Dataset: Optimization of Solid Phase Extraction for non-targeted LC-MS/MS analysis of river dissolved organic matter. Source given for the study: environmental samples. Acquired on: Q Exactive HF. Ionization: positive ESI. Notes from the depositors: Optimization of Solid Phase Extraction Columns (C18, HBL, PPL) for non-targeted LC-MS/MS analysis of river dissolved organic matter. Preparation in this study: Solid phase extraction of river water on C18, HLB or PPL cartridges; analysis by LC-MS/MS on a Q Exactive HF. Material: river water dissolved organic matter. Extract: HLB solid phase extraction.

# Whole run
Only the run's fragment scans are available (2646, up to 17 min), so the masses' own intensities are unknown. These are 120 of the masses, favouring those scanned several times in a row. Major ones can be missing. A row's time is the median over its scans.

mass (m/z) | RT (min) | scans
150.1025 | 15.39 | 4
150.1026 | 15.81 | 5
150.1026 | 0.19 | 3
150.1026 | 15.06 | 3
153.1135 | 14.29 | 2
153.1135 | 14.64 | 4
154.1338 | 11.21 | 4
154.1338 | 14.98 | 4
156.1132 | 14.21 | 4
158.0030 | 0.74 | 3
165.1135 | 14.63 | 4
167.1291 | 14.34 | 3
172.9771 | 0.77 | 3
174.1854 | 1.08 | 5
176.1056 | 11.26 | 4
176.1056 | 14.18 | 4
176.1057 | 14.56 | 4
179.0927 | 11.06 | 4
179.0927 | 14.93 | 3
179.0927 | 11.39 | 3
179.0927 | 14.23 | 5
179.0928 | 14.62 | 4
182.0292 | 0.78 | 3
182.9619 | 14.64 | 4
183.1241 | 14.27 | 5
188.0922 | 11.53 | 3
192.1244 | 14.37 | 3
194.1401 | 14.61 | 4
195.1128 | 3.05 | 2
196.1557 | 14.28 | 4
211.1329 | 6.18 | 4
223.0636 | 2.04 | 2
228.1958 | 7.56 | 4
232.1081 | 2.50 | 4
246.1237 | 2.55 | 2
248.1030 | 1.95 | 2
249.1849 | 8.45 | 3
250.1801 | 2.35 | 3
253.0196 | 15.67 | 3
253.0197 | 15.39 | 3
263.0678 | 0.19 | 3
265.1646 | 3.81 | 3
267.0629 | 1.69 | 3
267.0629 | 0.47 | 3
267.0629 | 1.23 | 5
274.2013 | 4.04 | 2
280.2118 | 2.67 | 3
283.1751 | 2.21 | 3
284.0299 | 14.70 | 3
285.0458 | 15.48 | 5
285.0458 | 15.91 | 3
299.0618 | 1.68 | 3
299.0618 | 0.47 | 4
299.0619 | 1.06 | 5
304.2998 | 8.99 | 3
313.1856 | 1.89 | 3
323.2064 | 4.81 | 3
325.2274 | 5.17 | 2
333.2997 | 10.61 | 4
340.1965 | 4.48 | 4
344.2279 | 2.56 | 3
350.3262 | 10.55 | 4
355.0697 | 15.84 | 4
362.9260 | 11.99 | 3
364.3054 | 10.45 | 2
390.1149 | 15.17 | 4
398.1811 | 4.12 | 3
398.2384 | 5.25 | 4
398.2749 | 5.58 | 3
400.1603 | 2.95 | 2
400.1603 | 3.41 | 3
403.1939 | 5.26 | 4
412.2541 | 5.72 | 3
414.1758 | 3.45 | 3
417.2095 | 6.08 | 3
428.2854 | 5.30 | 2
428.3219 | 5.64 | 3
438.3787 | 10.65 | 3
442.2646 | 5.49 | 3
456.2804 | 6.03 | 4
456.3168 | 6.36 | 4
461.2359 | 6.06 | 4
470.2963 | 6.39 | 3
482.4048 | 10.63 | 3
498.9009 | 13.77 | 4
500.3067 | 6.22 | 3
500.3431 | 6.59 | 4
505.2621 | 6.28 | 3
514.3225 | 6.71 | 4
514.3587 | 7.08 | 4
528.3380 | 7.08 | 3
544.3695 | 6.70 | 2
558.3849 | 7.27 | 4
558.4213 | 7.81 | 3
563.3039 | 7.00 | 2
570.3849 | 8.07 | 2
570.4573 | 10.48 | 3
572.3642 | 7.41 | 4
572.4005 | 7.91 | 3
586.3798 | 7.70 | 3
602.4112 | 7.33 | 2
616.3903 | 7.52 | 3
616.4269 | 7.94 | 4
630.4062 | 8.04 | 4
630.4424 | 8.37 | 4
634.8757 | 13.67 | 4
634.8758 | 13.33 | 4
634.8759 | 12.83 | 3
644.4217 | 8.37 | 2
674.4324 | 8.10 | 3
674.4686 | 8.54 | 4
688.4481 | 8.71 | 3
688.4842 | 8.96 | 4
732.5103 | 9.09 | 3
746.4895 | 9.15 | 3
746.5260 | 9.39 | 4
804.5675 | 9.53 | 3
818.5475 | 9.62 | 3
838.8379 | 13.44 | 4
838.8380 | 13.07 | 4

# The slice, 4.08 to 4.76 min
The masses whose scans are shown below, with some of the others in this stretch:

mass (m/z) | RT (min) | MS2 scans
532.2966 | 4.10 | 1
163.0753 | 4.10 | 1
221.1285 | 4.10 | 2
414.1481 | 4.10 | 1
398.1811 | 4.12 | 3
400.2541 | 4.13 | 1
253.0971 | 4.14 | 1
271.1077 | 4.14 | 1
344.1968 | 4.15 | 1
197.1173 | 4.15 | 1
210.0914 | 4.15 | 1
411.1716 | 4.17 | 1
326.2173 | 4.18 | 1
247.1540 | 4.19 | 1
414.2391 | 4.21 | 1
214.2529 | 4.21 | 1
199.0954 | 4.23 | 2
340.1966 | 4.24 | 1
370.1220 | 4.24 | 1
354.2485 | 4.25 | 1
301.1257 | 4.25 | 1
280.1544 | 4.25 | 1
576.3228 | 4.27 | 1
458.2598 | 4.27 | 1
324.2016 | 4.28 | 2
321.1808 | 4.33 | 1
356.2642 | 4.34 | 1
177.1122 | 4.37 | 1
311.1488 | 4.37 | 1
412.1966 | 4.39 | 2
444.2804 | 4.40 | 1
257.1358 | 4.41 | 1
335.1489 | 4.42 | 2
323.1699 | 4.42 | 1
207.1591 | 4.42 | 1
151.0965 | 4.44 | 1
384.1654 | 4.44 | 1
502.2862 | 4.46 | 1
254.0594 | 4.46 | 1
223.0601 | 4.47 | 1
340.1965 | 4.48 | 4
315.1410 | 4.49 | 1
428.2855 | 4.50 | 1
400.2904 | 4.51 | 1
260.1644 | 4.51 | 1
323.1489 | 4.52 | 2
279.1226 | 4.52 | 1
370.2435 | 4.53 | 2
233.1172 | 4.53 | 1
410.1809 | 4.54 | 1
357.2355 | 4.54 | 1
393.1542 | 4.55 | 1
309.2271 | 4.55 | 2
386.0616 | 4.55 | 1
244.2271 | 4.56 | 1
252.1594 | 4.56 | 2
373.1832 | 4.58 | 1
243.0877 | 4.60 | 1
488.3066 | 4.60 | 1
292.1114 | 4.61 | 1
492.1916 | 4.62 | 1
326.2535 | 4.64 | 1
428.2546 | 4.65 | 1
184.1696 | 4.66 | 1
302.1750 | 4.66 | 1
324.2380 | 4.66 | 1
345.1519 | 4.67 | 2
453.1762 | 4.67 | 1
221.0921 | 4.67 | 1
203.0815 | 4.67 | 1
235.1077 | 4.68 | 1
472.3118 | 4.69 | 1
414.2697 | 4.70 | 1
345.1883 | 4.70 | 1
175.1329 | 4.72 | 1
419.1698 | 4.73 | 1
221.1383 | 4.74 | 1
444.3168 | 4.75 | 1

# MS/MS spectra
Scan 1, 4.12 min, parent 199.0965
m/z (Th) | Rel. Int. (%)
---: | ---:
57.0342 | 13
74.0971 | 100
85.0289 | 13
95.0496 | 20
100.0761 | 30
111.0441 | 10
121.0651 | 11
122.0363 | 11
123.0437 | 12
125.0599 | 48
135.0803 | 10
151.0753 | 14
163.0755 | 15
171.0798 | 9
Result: The ion is C10H15O4+.
Peak assignments: 163.0755 C10H11O2+ (loss of 2 H2O); 151.0753 C9H11O2+ (loss of CH4O2); 135.0803 C9H11O+ (loss of CH2O2 + H2O); 125.0599 C7H9O2+ (loss of C3H6O2); 123.0437 C7H7O2+ (loss of C3H8O2); 122.0363 C7H6O2+•; 121.0651 C8H9O+ (loss of C2H6O3); 111.0441 C6H7O2+ (loss of C4H8O2); 95.0496 C6H7O+; 85.0289 C4H5O2+; 57.0342 C3H5O+

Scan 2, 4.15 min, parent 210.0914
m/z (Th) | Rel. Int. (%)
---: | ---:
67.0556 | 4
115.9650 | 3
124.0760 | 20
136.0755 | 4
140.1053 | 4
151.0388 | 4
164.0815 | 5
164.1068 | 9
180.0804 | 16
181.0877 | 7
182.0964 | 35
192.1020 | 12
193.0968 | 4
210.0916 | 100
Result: The ion is C14H12NO+.

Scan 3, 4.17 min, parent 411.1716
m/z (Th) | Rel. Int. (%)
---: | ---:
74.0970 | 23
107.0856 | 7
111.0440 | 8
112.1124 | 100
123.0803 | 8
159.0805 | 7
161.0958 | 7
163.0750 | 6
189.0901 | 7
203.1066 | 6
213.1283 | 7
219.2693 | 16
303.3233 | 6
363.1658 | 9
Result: Ion C17H32ClN2O5S+, likely [M+H]+ of C17H31ClN2O5S; structure open.
Peak assignments: 213.1283 C15H17O+; 203.1066 C13H15O2+; 163.0750 C10H11O2+; 161.0958 C11H13O+; 159.0805 C11H11O+; 123.0803 C8H11O+; 112.1124 C7H14N+; 111.0440 C6H7O2+; 107.0856 C8H11+; 74.0970 C4H12N+
Chance of each structure for C17H31ClN2O5S [M+H]+: Pirlimycin, CCC1CCNC(C(=O)NC(C(C)Cl)C2OC(SC)C(O)C(O)C2O)C1 (47%); CCC1CC(C(=O)NC(C(C)Cl)C2OC(SC)C(O)C(O)C2O)N(C)C1 (6%); other (47%)

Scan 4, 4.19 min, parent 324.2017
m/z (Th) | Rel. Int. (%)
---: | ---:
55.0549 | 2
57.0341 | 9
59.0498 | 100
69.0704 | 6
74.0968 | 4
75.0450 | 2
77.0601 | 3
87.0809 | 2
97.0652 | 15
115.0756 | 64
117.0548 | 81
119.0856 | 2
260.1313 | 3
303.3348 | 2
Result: Ion C14H30NO7+, likely [M+NH4]+ of C14H26O7; structure open.
Peak assignments: 117.0548 C5H9O3+; 115.0756 C6H11O2+; 97.0652 C6H9O+; 69.0704 C5H9+; 59.0498 C3H7O+; 57.0341 C3H5O+

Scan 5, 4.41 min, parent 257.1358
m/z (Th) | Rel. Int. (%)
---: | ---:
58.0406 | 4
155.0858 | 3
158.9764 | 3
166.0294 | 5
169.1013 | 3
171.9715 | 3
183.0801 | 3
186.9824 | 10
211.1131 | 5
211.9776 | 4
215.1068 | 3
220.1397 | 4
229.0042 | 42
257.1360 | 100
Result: Probably not a sample metabolite as such: calcium adduct ion, CaC11H25N2S+.

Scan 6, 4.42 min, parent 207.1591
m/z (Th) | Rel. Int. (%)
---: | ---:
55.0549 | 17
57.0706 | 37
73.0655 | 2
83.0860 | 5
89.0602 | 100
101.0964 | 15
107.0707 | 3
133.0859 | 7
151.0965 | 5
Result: C10H22O4, seen as [M+H]+; assigned to Triethylene glycol monobutyl ether, CCCCOCCOCCOCCO.
Peak assignments: 151.0965 C6H15O4+ (*OCCOCCOCCO); 133.0859 C6H13O3+ (*CCOCCOCCO); 101.0964 C6H13O+ (*CCOCCCC); 89.0602 C4H9O2+ (*CCOCCO); 83.0860 C6H11+; 57.0706 C4H9+ (*CCCC); 55.0549 C4H7+
Chance of each structure for C10H22O4 [M+H]+: Triethylene glycol monobutyl ether, CCCCOCCOCCOCCO (92%); other (8%)

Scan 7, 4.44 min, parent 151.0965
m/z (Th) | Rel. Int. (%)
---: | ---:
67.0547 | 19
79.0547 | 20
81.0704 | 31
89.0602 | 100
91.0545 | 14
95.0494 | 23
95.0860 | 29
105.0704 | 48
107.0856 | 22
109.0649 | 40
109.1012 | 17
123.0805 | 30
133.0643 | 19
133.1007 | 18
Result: Likely Triethylene glycol, OCCOCCOCCO (C6H14O4, [M+H]+).

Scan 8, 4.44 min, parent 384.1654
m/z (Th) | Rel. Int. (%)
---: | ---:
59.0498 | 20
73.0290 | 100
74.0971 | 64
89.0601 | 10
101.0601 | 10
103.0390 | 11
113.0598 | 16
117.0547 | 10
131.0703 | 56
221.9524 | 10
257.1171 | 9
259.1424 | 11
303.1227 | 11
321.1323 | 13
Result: Tentative composition C18H26NO8+.
Peak assignments: 303.1227 C17H19O5+; 257.1171 C16H17O3+; 131.0703 C6H11O3+; 117.0547 C5H9O3+; 113.0598 C6H9O2+; 103.0390 C4H7O3+; 101.0601 C5H9O2+; 89.0601 C4H9O2+; 74.0971 C4H12N+; 73.0290 C3H5O2+; 59.0498 C3H7O+

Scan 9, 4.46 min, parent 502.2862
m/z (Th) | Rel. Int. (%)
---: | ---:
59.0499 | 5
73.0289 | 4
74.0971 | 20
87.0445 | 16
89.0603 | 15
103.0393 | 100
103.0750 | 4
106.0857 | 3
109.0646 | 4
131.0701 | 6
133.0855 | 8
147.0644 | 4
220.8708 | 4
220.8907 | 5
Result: Tentative composition C21H44NO12+. This spectrum alone may not be enough to confirm it.
Peak assignments: 147.0644 C6H11O4+; 133.0855 C6H13O3+; 131.0701 C6H11O3+; 103.0393 C4H7O3+; 89.0603 C4H9O2+; 87.0445 C4H7O2+; 73.0289 C3H5O2+; 59.0499 C3H7O+

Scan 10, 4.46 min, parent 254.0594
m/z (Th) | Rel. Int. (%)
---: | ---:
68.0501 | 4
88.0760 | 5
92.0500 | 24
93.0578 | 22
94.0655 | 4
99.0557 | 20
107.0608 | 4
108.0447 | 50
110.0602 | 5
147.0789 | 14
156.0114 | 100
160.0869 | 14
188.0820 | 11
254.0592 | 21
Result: Ion C10H12N3O3S+, likely [M+H]+ of C10H11N3O3S; structure open. Class: Benzene and substituted derivatives.
Peak assignments: 254.0592 precursor; 188.0820 C10H10N3O+ (loss of H2O2S); 160.0869 C9H10N3+ (loss of CH2O3S); 156.0114 C6H6NO2S+ (loss of C4H6N2O); 147.0789 C8H9N3+•; 110.0602 C6H8NO+; 108.0447 C6H6NO+; 99.0557 C4H7N2O+; 94.0655 C6H8N+; 93.0578 C6H7N+•; 92.0500 C6H6N+; 68.0501 C4H6N+

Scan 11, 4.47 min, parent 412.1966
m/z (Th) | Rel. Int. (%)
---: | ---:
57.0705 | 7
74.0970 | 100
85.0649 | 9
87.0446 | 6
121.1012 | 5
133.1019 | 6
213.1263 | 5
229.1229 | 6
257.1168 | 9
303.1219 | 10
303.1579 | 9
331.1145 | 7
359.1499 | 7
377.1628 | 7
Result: Low-mass fragments fit 121.1012 C9H13+, 85.0649 C5H9O+, 74.0970 C4H12N+. No formula scored well. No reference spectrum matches.

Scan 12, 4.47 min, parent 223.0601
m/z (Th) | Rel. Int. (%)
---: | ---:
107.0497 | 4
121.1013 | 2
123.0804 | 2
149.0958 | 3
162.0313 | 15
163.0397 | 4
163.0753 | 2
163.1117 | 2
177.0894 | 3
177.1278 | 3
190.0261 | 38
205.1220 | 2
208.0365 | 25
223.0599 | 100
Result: Ion C11H11O5+, likely [M+H]+ of C11H10O5; structure open.
Peak assignments: 223.0599 precursor; 208.0365 C10H8O5+•; 190.0261 C10H6O4+•; 163.0397 C9H7O3+ (loss of C2H4O2); 162.0313 C9H6O3+•; 123.0804 C8H11O+ (loss of C3O4); 107.0497 C7H7O+
Chance of each structure for C11H10O5 [M+H]+: Fraxidin, COc1cc2ccc(=O)oc2c(O)c1OC (6%); Isofraxidin, COc1cc2ccc(=O)oc2c(OC)c1O (5%); 6-hydroxy-7,8-dimethoxycoumarin, COc1c(O)cc2ccc(=O)oc2c1OC (3%); other (86%)

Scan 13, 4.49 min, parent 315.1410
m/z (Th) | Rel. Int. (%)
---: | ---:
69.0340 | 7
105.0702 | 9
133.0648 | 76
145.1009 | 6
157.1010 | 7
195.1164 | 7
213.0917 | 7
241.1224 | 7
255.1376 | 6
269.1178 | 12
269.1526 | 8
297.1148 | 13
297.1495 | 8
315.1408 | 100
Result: Formula candidates: C19H23O2S+, score 0.65. If C19H23O2S+: assigned product ions: 255.1376 C17H19O2+, 241.1224 C16H17O2+, 213.0917 C14H13O2+, 195.1164 C15H15+, 157.1010 C12H13+, 145.1009 C11H13+, 133.0648 C9H9O+, 105.0702 C8H9+, 69.0340 C4H5O+. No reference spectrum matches.

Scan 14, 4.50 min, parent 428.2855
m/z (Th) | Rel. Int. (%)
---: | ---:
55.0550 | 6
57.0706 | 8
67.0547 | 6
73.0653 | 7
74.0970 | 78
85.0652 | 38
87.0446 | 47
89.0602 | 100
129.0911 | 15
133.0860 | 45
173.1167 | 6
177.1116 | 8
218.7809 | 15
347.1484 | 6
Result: The ion is C19H42NO9+. Class: Organooxygen compounds.
Peak assignments: 177.1116 C8H17O4+; 173.1167 C9H17O3+; 133.0860 C6H13O3+; 129.0911 C7H13O2+; 89.0602 C4H9O2+; 87.0446 C4H7O2+; 85.0652 C5H9O+; 73.0653 C4H9O+; 67.0547 C5H7+; 57.0706 C4H9+; 55.0550 C4H7+

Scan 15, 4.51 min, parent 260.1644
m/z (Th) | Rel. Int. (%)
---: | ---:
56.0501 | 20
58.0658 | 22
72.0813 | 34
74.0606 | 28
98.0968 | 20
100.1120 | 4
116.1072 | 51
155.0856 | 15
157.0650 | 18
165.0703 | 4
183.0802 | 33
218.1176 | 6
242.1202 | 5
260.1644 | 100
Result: Ion C16H22NO2+, likely [M+H]+ of C16H21NO2; structure open. Class: Naphthalenes.
Peak assignments: 260.1644 precursor; 218.1176 C13H16NO2+ (loss of C3H6); 183.0802 C13H11O+; 165.0703 C13H9+; 157.0650 C11H9O+; 155.0856 C12H11+; 116.1072 C6H14NO+; 100.1120 C6H14N+; 98.0968 C6H12N+; 74.0606 C3H8NO+; 72.0813 C4H10N+; 58.0658 C3H8N+; 56.0501 C3H6N+

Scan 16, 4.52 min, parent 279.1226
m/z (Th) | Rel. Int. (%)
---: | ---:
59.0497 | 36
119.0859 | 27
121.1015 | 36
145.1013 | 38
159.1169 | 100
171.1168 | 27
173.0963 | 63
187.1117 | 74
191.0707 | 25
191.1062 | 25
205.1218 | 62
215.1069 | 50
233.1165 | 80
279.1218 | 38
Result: Ion C15H19O5+, likely [M+H]+ of C15H18O5; structure open.
Peak assignments: 279.1218 precursor; 233.1165 C14H17O3+ (loss of CH2O2); 215.1069 C14H15O2+ (loss of CH2O2 + H2O); 205.1218 C13H17O2+ (loss of C2H2O3); 191.1062 C12H15O2+ (loss of C3H4O3); 191.0707 C11H11O3+ (loss of C4H8O2); 187.1117 C13H15O+ (loss of C2H4O4); 173.0963 C12H13O+; 171.1168 C13H15+; 159.1169 C12H15+; 145.1013 C11H13+; 121.1015 C9H13+; 119.0859 C9H11+; 59.0497 C3H7O+

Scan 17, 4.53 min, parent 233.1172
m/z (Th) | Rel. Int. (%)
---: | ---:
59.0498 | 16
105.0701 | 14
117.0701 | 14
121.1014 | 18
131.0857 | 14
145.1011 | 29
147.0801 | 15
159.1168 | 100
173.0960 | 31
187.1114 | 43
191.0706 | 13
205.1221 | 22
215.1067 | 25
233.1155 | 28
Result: The ion is C14H17O3+.
Peak assignments: 233.1155 precursor; 215.1067 C14H15O2+ (loss of H2O); 205.1221 C13H17O2+ (loss of CO); 191.0706 C11H11O3+ (loss of C3H6); 187.1114 C13H15O+ (loss of CH2O2); 173.0960 C12H13O+ (loss of C2H4O2); 159.1168 C12H15+ (loss of C2H2O3); 147.0801 C10H11O+ (loss of C4H6O2); 145.1011 C11H13+ (loss of C3H4O3); 131.0857 C10H11+; 121.1014 C9H13+; 117.0701 C9H9+; 105.0701 C8H9+; 59.0498 C3H7O+

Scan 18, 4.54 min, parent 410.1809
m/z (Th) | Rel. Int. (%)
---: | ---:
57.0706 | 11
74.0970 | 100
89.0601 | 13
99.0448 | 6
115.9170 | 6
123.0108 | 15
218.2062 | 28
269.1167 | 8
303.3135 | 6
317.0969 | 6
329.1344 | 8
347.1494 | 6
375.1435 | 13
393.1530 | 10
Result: Tentative composition C20H28NO8+.
Peak assignments: 375.1435 C20H23O7+ (loss of H2O + NH3); 347.1494 C19H23O6+ (loss of CH5NO2); 269.1167 C17H17O3+; 99.0448 C5H7O2+; 89.0601 C4H9O2+; 57.0706 C4H9+

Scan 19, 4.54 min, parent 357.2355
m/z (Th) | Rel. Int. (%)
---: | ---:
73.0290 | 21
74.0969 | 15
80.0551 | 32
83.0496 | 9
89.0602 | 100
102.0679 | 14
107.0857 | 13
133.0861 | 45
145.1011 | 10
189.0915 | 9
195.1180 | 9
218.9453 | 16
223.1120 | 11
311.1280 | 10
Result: Low-mass fragments fit 145.1011 C11H13+, 133.0861 C6H13O3+, 107.0857 C8H11+, 89.0602 C4H9O2+, 83.0496 C5H7O+, 74.0969 C4H12N+. Often a marker: 133.0861 (polyethylene glycol unit), 89.0602 (polyethylene glycol unit); isomers are possible. No formula scored well. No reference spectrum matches.

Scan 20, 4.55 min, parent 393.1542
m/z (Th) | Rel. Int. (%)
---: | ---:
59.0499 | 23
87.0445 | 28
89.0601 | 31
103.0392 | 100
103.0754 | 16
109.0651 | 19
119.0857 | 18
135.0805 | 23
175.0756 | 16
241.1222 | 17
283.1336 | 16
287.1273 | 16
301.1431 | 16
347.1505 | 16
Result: Ion C20H25O8+, likely [M+H]+ of C20H24O8; structure open.
Peak assignments: 301.1431 C18H21O4+ (loss of C2H4O4); 287.1273 C17H19O4+; 283.1336 C18H19O3+; 241.1222 C16H17O2+; 175.0756 C11H11O2+; 135.0805 C9H11O+; 119.0857 C9H11+; 109.0651 C7H9O+; 103.0754 C5H11O2+; 103.0392 C4H7O3+; 89.0601 C4H9O2+; 87.0445 C4H7O2+; 59.0499 C3H7O+
Chance of each structure for C20H24O8 [M+H]+: CC1C(=O)OC2CC34C5CC(C(C)(C)C)C36C(OC(=O)C6O)OC4(C(=O)O5)C21 (7%); CC1C(=O)OC2CC34C5CC(C(C)(C)C)C36CC(=O)OC6OC4(C(=O)O5)C21O (4%); CC1C(=O)OC2C1C13OC4OC(=O)CC45C(C(C)(C)C)CC(OC1=O)C35C2O (4%); other (85%)

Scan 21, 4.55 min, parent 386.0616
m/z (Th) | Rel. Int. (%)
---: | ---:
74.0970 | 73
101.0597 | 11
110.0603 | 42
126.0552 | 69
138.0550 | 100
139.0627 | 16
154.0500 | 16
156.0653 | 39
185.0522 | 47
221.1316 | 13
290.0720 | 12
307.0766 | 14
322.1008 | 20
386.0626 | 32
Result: Ion C15H14F2N3O5S+, likely [M+H]+ of C15H13F2N3O5S; structure open.
Peak assignments: 386.0626 precursor; 322.1008 C15H14F2N3O3+ (loss of O2S); 307.0766 C14H11F2N3O3+•; 185.0522 C8H7F2N2O+; 139.0627 C7H9NO2+•; 138.0550 C7H8NO2+; 126.0552 C6H8NO2+; 101.0597 C5H9O2+
Chance of each structure for C15H13F2N3O5S [M+H]+: COc1c(CS(=O)(=O)c2nc3ccc(OC(F)F)cc3[nH]2)[nH]ccc1=O (in silico) (18%); other (82%)

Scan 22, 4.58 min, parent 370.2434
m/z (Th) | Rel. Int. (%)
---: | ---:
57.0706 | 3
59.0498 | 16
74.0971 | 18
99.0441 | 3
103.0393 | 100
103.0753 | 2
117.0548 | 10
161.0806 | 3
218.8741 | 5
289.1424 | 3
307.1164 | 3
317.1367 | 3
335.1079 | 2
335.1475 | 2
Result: Ion C16H36NO8+, likely [M+NH4]+ of C16H32O8; structure open.
Peak assignments: 117.0548 C5H9O3+; 103.0393 C4H7O3+; 59.0498 C3H7O+
Chance of each structure for C16H32O8 [M+NH4]+: CC(C)(C)OC(=O)COCCOCCOCCOCCOCCO (19%); other (81%)

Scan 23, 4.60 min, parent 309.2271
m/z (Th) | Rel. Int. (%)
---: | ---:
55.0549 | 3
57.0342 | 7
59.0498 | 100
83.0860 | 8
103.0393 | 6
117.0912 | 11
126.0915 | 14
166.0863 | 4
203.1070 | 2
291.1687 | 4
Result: Ion C15H33O6+, likely [M+H]+ of C15H32O6; structure open.
Peak assignments: 117.0912 C6H13O2+; 103.0393 C4H7O3+; 83.0860 C6H11+; 59.0498 C3H7O+; 57.0342 C3H5O+
Chance of each structure for C15H32O6 [M+H]+: PPG (5), CC(O)COC(C)COC(C)COC(C)COC(C)CO (28%); CC(O)COCC(C)OC(C)COCC(C)OC(C)CO (8%); CC(O)COC(C)COCC(C)OCC(C)OCC(C)O (4%); OCCCOCCCOCCCOCCCOCCCO (3%); other (57%)

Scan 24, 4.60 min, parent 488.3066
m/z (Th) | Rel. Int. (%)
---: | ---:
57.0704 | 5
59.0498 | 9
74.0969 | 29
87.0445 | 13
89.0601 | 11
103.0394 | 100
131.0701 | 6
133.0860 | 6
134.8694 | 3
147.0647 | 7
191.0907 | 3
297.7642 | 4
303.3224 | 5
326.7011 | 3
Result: The ion is C21H46NO11+.
Peak assignments: 147.0647 C6H11O4+; 133.0860 C6H13O3+; 131.0701 C6H11O3+; 103.0394 C4H7O3+; 89.0601 C4H9O2+; 87.0445 C4H7O2+; 59.0498 C3H7O+; 57.0704 C4H9+

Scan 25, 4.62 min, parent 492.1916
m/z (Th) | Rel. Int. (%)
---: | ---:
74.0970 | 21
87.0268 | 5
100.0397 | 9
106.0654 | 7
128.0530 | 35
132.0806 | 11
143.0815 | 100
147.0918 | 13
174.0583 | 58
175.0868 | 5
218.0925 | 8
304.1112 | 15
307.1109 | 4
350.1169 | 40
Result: Tentatively CCN1CCN(C(=O)NC(C(=O)NCC2NC(C(=O)O)C(C)(C)S2)c2ccccc2)C(=O)C1=O (C22H29N5O6S, [M+H]+).
Peak assignments: 350.1169 C16H20N3O4S+; 307.1109 C15H19N2O3S+; 304.1112 C15H18N3O2S+; 218.0925 C11H12N3O2+; 175.0868 C10H11N2O+; 174.0583 C7H12NO2S+; 147.0918 C9H11N2+; 143.0815 C6H11N2O2+; 132.0806 C9H10N+; 128.0530 C6H10NS+; 106.0654 C7H8N+; 100.0397 C4H6NO2+; 87.0268 C4H7S+; 74.0970 C4H12N+
Chance of each structure for C22H29N5O6S [M+H]+: CCN1CCN(C(=O)NC(C(=O)NCC2NC(C(=O)O)C(C)(C)S2)c2ccccc2)C(=O)C1=O (67%); other (33%)

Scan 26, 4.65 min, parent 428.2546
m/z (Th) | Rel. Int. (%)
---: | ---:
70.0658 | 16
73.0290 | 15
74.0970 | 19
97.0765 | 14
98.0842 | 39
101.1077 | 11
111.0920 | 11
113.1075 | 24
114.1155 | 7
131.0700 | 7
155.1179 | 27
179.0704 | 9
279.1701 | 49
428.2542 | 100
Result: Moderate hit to Ranolazine, N(C(=O)CN1CCN(CC(O)COc2ccccc2OC)CC1)c1c(C)cccc1C; C24H33N3O4 as [M+H]+. The formula is firmer than the structure.
Peak assignments: 428.2542 precursor; 279.1701 C15H23N2O3+; 179.0704 C10H11O3+; 155.1179 C8H15N2O+; 113.1075 C6H13N2+; 111.0920 C6H11N2+; 101.1077 C5H13N2+; 97.0765 C5H9N2+; 70.0658 C4H8N+

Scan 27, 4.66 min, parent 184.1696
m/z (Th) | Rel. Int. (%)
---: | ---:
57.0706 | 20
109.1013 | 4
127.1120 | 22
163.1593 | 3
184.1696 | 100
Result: The ion is C11H22NO+.
Peak assignments: 184.1696 precursor; 127.1120 C8H15O+ (loss of C3H7N); 109.1013 C8H13+ (loss of C3H9NO); 57.0706 C4H9+

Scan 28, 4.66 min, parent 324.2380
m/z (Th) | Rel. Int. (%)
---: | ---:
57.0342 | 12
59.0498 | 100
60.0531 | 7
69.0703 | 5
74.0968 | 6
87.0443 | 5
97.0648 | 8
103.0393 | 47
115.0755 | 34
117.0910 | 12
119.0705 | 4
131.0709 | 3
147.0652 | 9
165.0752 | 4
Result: Ion C15H34NO6+, likely [M+NH4]+ of C15H30O6; structure open.
Peak assignments: 147.0652 C6H11O4+; 119.0705 C5H11O3+; 117.0910 C6H13O2+; 115.0755 C6H11O2+; 103.0393 C4H7O3+; 97.0648 C6H9O+; 87.0443 C4H7O2+; 69.0703 C5H9+; 59.0498 C3H7O+; 57.0342 C3H5O+

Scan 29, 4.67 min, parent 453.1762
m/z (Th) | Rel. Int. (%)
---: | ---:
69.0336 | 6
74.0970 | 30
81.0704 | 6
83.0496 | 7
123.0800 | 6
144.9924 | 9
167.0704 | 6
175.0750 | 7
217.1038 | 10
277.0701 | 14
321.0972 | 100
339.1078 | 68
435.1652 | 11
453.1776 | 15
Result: Precursor loses H2O to 435.1652. Low-mass fragments fit 167.0704 C9H11O3+, 83.0496 C5H7O+, 81.0704 C6H9+, 74.0970 C4H12N+, 69.0336 C4H5O+. No formula scored well. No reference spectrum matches.

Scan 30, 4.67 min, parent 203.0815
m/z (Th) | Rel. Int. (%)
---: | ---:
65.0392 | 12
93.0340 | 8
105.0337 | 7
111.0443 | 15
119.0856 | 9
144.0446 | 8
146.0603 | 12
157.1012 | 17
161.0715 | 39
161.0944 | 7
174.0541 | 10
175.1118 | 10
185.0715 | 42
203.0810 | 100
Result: The ion is C11H11N2O2+.
Peak assignments: 203.0810 precursor; 185.0715 C11H9N2O+ (loss of H2O); 161.0715 C9H9N2O+ (loss of C2H2O); 146.0603 C9H8NO+ (loss of C2H3NO); 144.0446 C9H6NO+ (loss of C2H5NO); 119.0856 C9H11+ (loss of C2N2O2); 111.0443 C6H7O2+ (loss of C5H4N2); 105.0337 C7H5O+ (loss of C4H6N2O); 93.0340 C6H5O+; 65.0392 C5H5+
Chance of each structure for C11H10N2O2 [M+H]+: Vasicinone, O=c1c2ccccc2nc2n1CCC2O (14%); other (86%)

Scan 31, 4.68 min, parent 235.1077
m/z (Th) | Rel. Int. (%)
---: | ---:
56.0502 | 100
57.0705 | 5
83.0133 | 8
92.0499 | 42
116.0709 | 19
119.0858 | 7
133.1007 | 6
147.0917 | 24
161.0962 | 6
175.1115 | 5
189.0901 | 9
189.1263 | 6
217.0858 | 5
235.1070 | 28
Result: The ion is C12H15N2O3+.
Peak assignments: 235.1070 precursor; 161.0962 C11H13O+ (loss of CH2N2O2); 147.0917 C9H11N2+ (loss of C3H4O3); 133.1007 C10H13+; 119.0858 C9H11+; 116.0709 C5H10NO2+; 92.0499 C6H6N+; 83.0133 C4H3O2+; 57.0705 C4H9+; 56.0502 C3H6N+

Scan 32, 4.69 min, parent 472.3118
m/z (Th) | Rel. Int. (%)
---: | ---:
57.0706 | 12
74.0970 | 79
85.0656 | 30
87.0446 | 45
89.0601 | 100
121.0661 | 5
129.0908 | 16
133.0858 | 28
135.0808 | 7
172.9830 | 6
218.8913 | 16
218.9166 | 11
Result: The ion is C21H46NO10+.
Peak assignments: 135.0808 C9H11O+; 133.0858 C6H13O3+; 129.0908 C7H13O2+; 89.0601 C4H9O2+; 87.0446 C4H7O2+; 85.0656 C5H9O+; 57.0706 C4H9+

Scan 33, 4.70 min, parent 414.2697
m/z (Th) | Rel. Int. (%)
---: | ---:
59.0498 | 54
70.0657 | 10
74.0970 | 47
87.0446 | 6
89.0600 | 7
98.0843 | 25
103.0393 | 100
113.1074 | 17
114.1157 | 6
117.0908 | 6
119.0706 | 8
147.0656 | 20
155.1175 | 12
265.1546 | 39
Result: The ion is C18H40NO9+.
Peak assignments: 147.0656 C6H11O4+; 119.0706 C5H11O3+; 117.0908 C6H13O2+; 103.0393 C4H7O3+; 89.0600 C4H9O2+; 87.0446 C4H7O2+; 59.0498 C3H7O+

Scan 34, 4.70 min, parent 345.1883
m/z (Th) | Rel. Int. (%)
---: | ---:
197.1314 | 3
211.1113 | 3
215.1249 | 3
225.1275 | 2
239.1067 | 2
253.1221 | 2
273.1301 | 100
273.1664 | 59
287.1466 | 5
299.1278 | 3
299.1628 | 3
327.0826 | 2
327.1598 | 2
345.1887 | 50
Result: Ion C15H30NaO7+, likely [M+Na]+ of C15H30O7; structure open.

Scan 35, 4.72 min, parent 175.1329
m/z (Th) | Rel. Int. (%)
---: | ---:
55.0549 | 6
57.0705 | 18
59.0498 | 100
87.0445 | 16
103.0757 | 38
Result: The ion is C9H19O3+.
Peak assignments: 103.0757 C5H11O2+ (loss of C4H8O); 87.0445 C4H7O2+ (loss of C5H12O); 59.0498 C3H7O+; 57.0705 C4H9+; 55.0549 C4H7+

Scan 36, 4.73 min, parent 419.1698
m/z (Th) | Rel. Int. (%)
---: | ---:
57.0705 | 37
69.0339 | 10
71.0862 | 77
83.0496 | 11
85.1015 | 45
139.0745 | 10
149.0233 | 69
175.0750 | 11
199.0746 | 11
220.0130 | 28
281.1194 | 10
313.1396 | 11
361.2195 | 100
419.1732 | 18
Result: Ion C22H27O8+, likely [M+H]+ of C22H26O8; structure open.
Peak assignments: 419.1732 precursor; 199.0746 C13H11O2+; 175.0750 C11H11O2+; 149.0233 C8H5O3+; 85.1015 C6H13+; 83.0496 C5H7O+; 71.0862 C5H11+; 69.0339 C4H5O+; 57.0705 C4H9+

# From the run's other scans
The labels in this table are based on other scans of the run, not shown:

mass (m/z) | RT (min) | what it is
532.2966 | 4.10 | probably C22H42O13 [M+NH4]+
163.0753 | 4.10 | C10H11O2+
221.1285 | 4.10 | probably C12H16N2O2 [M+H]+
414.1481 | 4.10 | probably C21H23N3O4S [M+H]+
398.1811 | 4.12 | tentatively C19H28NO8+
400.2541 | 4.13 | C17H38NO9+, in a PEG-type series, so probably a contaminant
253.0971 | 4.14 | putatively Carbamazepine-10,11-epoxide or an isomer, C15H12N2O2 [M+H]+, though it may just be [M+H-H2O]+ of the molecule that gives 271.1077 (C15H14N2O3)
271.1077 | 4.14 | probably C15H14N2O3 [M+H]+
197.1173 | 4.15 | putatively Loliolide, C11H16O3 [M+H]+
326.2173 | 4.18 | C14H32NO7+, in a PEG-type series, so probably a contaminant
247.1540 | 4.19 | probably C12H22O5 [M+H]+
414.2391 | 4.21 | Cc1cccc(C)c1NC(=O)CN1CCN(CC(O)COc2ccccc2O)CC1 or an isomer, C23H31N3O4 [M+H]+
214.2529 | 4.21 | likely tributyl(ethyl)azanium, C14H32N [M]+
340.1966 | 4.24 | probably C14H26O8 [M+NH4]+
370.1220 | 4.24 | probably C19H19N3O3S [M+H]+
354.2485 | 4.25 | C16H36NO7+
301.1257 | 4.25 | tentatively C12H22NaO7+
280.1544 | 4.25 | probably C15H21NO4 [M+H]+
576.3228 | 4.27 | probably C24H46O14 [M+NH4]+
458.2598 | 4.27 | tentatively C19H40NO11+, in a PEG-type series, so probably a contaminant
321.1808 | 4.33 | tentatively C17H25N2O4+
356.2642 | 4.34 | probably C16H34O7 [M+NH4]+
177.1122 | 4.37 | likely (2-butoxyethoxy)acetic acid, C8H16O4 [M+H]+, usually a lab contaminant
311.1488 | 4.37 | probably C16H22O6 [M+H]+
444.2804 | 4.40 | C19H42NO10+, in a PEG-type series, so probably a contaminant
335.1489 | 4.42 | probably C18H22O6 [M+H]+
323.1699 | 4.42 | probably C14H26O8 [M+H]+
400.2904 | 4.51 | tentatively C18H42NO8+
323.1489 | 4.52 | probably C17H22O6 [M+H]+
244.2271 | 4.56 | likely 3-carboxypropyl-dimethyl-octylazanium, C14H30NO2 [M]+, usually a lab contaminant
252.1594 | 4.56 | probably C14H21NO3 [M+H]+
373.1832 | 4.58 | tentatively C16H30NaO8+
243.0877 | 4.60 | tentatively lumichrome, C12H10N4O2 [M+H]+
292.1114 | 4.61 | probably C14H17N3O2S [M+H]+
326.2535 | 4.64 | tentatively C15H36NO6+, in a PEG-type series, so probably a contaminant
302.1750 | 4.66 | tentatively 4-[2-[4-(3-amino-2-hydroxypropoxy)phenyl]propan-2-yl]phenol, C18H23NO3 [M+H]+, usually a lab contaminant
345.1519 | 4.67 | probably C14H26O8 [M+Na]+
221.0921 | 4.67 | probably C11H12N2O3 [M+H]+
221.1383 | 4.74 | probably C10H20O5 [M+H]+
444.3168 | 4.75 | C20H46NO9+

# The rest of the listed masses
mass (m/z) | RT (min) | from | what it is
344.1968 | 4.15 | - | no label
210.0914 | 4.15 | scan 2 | probably C14H12NO+
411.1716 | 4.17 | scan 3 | probably C17H31ClN2O5S [M+H]+
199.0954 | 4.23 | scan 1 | C10H15O4+
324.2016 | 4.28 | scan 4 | probably C14H26O7 [M+NH4]+
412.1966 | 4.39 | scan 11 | no label
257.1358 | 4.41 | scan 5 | probably a calcium adduct ion
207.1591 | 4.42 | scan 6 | Triethylene glycol monobutyl ether, C10H22O4 [M+H]+, usually a lab contaminant
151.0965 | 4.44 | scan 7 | likely Triethylene glycol, C6H14O4 [M+H]+, usually a lab contaminant
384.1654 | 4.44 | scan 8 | tentatively C18H26NO8+
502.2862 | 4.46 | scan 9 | tentatively C21H44NO12+, in a PEG-type series, so probably a contaminant
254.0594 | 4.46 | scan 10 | probably C10H11N3O3S [M+H]+
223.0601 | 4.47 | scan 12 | probably C11H10O5 [M+H]+
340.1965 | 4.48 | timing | probably [M+NH4]+ of the molecule that gives 323.1699 (C14H26O8)
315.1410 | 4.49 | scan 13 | no label
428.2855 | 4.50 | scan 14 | C19H42NO9+, in a PEG-type series, so probably a contaminant
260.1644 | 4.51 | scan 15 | probably C16H21NO2 [M+H]+
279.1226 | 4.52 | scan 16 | probably C15H18O5 [M+H]+
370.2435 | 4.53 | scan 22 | probably C16H32O8 [M+NH4]+, in a PEG-type series, so probably a contaminant
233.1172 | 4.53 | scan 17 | C14H17O3+
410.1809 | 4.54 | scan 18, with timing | probably [M+NH4]+ of the molecule that gives 393.1542 (C20H24O8)
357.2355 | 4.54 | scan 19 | no label
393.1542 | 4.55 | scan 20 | probably C20H24O8 [M+H]+
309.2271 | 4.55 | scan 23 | probably C15H32O6 [M+H]+
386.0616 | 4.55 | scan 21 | probably C15H13F2N3O5S [M+H]+
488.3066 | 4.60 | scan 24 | C21H46NO11+, in a PEG-type series, so probably a contaminant
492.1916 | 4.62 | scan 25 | tentatively CCN1CCN(C(=O)NC(C(=O)NCC2NC(C(=O)O)C(C)(C)S2)c2ccccc2)C(=O)C1=O, C22H29N5O6S [M+H]+
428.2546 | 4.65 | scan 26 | tentatively Ranolazine or an isomer, C24H33N3O4 [M+H]+
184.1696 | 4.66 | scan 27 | C11H22NO+
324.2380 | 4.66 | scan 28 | probably C15H30O6 [M+NH4]+
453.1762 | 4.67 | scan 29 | no label
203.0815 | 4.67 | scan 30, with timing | probably [M+H-H2O]+ of the molecule that gives 221.0921 (C11H12N2O3)
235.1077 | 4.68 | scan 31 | C12H15N2O3+
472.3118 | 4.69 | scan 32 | C21H46NO10+, in a PEG-type series, so probably a contaminant
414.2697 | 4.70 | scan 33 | C18H40NO9+, in a PEG-type series, so probably a contaminant
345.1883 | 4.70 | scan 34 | probably C15H30O7 [M+Na]+
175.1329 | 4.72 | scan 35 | C9H19O3+
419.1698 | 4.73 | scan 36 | probably C22H26O8 [M+H]+

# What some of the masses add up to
- At 4.42 min, 2 masses probably come from one molecule, C14H26O8: 323.1699 [M+H]+ and 340.1965 [M+NH4]+.
- At 4.55 min, 2 masses probably come from one molecule, C20H24O8: 393.1542 [M+H]+ and 410.1809 [M+NH4]+.
- At 4.67 min, 2 masses probably come from one molecule, C11H12N2O3: 221.0921 [M+H]+ and 203.0815 [M+H-H2O]+.